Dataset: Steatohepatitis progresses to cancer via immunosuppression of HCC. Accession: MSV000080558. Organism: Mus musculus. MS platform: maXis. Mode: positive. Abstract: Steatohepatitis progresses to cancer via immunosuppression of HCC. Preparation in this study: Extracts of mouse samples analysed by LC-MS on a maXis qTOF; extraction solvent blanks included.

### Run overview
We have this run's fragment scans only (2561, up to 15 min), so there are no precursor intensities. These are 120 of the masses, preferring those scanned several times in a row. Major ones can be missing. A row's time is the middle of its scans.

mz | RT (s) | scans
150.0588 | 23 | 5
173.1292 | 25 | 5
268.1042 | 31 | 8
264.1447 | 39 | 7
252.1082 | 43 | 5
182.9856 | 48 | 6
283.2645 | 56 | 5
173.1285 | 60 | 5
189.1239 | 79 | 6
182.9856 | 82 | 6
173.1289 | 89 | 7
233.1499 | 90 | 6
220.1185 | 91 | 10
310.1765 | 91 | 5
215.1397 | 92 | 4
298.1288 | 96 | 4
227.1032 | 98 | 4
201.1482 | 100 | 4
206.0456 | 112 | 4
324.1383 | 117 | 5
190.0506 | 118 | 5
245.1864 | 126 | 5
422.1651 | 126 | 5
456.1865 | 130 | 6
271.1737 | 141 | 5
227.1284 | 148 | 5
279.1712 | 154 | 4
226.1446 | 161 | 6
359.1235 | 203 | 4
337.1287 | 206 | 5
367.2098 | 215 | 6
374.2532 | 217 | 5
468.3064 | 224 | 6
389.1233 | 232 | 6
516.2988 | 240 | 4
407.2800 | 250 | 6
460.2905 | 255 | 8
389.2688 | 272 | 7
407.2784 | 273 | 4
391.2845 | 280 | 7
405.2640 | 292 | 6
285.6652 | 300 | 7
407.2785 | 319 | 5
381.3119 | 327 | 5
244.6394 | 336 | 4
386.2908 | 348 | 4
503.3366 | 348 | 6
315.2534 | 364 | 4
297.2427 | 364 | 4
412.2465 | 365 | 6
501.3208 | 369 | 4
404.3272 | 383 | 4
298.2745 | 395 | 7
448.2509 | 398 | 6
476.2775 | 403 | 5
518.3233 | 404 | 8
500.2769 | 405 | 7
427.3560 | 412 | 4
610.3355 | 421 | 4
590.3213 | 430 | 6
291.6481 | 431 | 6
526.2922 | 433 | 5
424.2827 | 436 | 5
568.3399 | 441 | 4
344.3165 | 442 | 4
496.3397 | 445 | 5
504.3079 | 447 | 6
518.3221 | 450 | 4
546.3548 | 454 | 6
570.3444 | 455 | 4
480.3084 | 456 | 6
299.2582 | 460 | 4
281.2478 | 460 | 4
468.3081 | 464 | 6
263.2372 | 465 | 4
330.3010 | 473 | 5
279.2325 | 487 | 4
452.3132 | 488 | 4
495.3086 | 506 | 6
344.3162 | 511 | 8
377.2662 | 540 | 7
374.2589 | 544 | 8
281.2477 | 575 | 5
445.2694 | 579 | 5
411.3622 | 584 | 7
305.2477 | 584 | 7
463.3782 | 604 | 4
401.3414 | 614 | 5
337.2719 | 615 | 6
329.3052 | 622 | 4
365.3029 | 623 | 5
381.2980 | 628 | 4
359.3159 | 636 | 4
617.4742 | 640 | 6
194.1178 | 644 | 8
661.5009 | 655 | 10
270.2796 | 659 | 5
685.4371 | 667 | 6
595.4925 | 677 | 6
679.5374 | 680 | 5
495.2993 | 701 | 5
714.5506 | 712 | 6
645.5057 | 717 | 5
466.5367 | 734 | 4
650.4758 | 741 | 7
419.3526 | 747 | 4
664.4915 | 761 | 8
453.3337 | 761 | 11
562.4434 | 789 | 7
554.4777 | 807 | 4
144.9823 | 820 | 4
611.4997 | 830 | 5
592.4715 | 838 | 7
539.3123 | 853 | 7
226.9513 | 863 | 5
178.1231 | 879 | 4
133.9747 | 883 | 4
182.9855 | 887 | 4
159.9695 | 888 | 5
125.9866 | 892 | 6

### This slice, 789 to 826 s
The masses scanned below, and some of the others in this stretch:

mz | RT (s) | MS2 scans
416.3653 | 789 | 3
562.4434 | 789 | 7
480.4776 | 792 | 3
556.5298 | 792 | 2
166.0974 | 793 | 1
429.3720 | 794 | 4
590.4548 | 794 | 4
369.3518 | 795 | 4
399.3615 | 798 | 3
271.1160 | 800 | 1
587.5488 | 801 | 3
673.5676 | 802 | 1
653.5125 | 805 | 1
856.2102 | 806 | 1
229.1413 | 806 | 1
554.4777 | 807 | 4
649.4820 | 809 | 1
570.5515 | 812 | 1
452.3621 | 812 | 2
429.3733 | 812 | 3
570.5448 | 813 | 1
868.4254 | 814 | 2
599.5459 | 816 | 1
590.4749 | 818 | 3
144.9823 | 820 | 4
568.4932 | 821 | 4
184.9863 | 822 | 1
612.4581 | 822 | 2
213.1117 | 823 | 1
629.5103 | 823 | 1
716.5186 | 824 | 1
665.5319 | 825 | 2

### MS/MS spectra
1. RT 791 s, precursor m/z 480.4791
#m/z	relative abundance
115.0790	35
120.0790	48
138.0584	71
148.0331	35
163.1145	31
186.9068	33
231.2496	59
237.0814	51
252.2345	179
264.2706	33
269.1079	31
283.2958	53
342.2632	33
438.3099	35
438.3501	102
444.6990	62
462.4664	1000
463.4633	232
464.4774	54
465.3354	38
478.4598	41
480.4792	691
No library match. Ranked ion formulas (unconfirmed): C31H62NO2+ 0.62.

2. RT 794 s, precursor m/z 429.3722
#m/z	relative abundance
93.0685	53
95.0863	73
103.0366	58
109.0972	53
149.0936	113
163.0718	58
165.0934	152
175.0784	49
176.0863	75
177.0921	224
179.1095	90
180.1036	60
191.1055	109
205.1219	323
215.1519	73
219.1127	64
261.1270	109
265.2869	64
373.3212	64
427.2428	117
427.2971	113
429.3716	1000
Ion formula C29H49O2+; adduct and structure open.

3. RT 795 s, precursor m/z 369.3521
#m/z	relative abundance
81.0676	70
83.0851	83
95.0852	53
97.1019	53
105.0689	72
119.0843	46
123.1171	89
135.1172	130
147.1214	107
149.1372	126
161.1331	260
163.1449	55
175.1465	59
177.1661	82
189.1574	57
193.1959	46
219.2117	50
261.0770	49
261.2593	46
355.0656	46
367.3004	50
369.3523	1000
Ion formula C27H45+; adduct and structure open.

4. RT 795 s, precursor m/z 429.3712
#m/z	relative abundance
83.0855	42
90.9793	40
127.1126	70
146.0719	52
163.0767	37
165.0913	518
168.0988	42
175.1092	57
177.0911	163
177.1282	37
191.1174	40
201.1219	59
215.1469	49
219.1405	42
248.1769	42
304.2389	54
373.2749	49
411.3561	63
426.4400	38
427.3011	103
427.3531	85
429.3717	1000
Ion formula C29H49O2+; adduct and structure open. This scan alone may not settle the call.
Peak assignments: m/z 83.0855 C6H11+ | m/z 127.1126 C8H15O+ | m/z 163.0767 C10H11O2+ | m/z 165.0913 C10H13O2+ | m/z 177.0911 C11H13O2+ | m/z 177.1282 C12H17O+ | m/z 429.3717 precursor

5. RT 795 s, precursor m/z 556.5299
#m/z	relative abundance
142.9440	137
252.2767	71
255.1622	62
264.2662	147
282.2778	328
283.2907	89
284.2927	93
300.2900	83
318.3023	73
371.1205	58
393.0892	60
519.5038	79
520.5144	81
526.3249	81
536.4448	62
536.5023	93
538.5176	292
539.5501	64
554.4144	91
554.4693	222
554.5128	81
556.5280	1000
Ion formula probably C34H70NO4+.

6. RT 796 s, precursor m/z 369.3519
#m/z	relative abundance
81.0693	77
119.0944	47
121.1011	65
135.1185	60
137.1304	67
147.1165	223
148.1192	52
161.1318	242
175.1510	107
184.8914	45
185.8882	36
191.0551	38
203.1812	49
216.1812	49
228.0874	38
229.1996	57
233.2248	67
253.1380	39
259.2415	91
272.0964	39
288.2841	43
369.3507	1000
Ion formula C27H45+; adduct and structure open.

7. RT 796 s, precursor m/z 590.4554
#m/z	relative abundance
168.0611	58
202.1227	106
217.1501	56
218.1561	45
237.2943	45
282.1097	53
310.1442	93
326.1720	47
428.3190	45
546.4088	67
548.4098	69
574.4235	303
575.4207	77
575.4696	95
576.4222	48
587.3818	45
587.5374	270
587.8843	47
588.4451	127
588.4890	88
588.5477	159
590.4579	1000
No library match. Formula: undetermined. Neutral losses: C3H6 to 548.4098.

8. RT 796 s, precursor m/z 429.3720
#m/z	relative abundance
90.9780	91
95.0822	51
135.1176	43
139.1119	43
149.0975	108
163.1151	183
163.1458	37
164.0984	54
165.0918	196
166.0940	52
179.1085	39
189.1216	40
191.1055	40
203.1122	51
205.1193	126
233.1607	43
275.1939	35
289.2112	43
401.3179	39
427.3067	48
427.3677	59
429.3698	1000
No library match. Formula: undetermined. Fragments with one fitting formula: 135.1176 C10H15+.

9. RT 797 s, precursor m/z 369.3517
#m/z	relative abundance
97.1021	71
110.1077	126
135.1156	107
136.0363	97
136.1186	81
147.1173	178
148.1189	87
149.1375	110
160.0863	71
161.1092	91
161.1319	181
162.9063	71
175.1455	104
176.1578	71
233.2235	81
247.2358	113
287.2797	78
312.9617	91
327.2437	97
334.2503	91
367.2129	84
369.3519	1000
Ion formula C27H45+; adduct and structure open. This scan alone may not settle the call.

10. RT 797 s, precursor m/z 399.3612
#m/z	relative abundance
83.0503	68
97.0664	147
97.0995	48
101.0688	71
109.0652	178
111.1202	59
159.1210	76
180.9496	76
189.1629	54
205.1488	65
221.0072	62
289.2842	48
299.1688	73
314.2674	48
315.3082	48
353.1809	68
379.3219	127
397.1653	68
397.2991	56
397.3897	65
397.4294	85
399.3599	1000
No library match. Formula: undetermined. Fragments with one fitting formula: 109.0652 C7H9O+.

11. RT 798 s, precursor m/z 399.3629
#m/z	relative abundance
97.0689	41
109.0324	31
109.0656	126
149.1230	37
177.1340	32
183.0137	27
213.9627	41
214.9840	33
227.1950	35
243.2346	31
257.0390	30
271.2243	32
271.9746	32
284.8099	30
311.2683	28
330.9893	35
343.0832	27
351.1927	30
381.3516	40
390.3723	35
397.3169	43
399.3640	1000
Ion formula probably C28H47O+.

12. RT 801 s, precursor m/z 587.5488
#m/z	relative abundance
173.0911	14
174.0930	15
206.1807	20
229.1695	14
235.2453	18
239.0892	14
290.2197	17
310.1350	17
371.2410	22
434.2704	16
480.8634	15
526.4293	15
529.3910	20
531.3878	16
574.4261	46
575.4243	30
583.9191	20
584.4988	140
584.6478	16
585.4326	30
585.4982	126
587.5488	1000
Ion formula C36H72N2NaO2+; adduct and structure open. Another ion of the same compound would help confirm this.

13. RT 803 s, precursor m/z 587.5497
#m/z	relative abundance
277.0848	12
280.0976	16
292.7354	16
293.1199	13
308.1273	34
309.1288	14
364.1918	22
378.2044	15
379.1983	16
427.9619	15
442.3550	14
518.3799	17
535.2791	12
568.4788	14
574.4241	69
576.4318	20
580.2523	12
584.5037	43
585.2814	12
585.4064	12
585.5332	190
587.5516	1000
Ion formula probably C36H72N2NaO2+. Another ion of the same compound would help confirm this.

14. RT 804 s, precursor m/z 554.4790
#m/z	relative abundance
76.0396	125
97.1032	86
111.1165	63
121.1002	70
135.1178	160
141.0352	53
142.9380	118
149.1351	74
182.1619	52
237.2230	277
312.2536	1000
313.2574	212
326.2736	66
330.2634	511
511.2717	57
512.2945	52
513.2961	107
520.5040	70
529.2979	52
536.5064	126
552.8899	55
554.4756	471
C33H64NO5+; most likely C33H63NO5 as [M+H]+. No structure assigned. This scan alone may not settle the call.
Chance of each structure for C33H63NO5 [M+H]+: Topostin B-553, CCCCCCCCCCCCCC(CC(=O)NCC(=O)O)OC(=O)CCCCCCCCCCCC(C)C 0.17 | 5-oxo-2-(tetradecanoylamino)-5-tetradecoxypentanoic acid, CCCCCCCCCCCCCCOC(=O)CCC(NC(=O)CCCCCCCCCCCCC)C(=O)O 0.04 | none of these 0.79
Peak assignments: m/z 76.0396 C2H6NO2+ | m/z 111.1165 C8H15+ | m/z 135.1178 C10H15+ | m/z 237.2230 C16H29O+ | m/z 312.2536 C18H34NO3+ | m/z 330.2634 C18H36NO4+ | m/z 554.4756 precursor

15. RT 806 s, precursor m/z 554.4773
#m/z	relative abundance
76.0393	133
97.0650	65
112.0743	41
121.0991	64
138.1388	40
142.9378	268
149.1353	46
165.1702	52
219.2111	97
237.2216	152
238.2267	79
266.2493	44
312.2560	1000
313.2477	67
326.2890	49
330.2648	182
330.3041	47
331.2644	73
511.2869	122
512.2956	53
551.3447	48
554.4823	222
Ion formula probably C33H64NO5+.

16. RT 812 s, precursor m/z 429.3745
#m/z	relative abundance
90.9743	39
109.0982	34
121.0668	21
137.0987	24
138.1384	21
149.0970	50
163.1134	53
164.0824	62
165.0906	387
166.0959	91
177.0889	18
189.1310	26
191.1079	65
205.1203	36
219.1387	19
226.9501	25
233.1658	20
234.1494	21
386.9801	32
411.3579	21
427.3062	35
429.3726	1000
Ion formula probably C29H49O2+.
Peak assignments: m/z 149.0970 C10H13O+ | m/z 165.0906 C10H13O2+ | m/z 191.1079 C12H15O2+ | m/z 219.1387 C14H19O2+ | m/z 429.3726 precursor

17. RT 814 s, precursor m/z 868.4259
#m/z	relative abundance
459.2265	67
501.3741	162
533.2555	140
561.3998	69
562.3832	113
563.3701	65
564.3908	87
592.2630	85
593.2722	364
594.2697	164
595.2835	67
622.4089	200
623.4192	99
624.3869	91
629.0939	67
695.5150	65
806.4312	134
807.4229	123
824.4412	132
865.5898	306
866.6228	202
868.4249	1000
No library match. Formula: undetermined. Neutral losses: CO2 to 824.4412.

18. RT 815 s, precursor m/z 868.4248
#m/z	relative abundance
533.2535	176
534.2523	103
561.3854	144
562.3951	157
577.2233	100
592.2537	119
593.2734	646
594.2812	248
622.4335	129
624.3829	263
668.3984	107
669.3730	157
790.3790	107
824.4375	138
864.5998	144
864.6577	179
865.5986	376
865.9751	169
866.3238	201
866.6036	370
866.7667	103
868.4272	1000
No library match. Formula: undetermined. Neutral losses: CO2 to 824.4375, C6H6 to 790.3790.

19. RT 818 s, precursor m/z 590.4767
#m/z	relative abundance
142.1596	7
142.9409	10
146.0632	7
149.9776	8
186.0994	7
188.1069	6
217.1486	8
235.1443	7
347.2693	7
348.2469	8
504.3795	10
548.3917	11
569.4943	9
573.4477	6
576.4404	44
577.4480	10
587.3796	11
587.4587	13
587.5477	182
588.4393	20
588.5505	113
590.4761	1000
Ion formula probably C36H64NO5+. This scan alone may not settle the call.

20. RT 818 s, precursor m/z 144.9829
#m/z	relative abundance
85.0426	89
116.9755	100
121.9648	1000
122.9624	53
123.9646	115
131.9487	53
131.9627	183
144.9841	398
Reads as inorganic or metal-containing ion.

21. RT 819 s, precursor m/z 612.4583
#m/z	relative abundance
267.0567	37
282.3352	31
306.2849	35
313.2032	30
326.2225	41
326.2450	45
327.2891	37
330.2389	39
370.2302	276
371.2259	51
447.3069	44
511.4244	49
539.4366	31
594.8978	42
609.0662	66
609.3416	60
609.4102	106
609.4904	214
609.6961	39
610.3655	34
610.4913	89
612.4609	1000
Ion formula probably C36H63NNaO5+. Another ion of the same compound would help confirm this.

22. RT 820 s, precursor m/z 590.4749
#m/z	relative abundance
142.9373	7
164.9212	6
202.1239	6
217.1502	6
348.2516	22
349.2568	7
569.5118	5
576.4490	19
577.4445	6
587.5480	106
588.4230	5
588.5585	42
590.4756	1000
Ion formula C34H65NNaO5+; adduct and structure open. Another ion of the same compound would help confirm this.

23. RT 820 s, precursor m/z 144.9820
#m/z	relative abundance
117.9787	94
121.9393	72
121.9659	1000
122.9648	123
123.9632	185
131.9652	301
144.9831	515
Reads as inorganic or metal-containing ion.

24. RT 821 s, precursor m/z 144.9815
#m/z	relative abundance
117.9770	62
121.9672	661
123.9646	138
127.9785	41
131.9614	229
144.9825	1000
Reads as inorganic or metal-containing ion.

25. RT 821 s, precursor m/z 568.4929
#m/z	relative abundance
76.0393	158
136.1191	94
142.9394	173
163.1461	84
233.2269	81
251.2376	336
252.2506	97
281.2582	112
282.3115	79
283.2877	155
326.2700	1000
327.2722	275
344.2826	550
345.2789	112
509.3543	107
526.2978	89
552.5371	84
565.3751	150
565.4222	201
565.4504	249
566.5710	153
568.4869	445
Ion formula probably C34H66NO5+.

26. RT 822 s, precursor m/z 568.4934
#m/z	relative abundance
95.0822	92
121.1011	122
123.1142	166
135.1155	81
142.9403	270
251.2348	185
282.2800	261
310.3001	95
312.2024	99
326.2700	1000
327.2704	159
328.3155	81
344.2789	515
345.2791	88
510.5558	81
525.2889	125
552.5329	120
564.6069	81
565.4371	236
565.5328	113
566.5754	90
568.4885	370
Ion formula probably C34H66NO5+.
Peak assignments: m/z 121.1011 C9H13+ | m/z 282.2800 C18H36NO+ | m/z 326.2700 C19H36NO3+ | m/z 344.2789 C19H38NO4+ | m/z 568.4885 precursor

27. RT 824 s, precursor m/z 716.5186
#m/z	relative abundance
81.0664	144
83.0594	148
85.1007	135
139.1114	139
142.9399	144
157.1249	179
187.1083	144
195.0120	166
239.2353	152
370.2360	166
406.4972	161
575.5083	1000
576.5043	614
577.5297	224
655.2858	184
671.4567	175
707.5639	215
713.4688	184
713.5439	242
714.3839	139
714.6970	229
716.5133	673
Lipid: PE 34:2 (C39H74NO8P, [M+H]+).
Peak assignments: m/z 85.1007 C6H13+ | m/z 139.1114 C9H15O+ | m/z 370.2360 C16H37NO6P+

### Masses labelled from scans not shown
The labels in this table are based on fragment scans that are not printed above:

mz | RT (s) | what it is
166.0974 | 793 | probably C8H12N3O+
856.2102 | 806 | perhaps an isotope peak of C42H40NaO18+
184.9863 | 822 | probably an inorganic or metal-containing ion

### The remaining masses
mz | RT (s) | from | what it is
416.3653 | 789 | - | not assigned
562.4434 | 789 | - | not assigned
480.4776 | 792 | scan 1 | not assigned
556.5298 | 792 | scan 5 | tentatively C34H70NO4+
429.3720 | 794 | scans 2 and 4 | probably C29H49O2+
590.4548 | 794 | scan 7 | not assigned
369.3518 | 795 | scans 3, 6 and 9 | probably C27H45+
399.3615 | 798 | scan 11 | tentatively C28H47O+
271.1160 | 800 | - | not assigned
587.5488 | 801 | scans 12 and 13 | probably C36H72N2NaO2+
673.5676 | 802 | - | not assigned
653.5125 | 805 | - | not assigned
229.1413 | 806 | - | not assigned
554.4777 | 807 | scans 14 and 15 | probably C33H63NO5 [M+H]+
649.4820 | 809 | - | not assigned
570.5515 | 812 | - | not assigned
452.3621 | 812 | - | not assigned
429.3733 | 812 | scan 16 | tentatively C29H49O2+
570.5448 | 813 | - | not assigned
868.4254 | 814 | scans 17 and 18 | not assigned
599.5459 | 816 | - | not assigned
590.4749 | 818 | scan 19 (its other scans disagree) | tentatively C36H64NO5+
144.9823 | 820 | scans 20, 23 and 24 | probably an inorganic or metal-containing ion
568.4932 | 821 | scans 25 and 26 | tentatively C34H66NO5+
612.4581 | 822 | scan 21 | tentatively C36H63NNaO5+
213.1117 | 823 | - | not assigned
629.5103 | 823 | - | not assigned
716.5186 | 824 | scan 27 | PE 34:2, C39H74NO8P [M+H]+
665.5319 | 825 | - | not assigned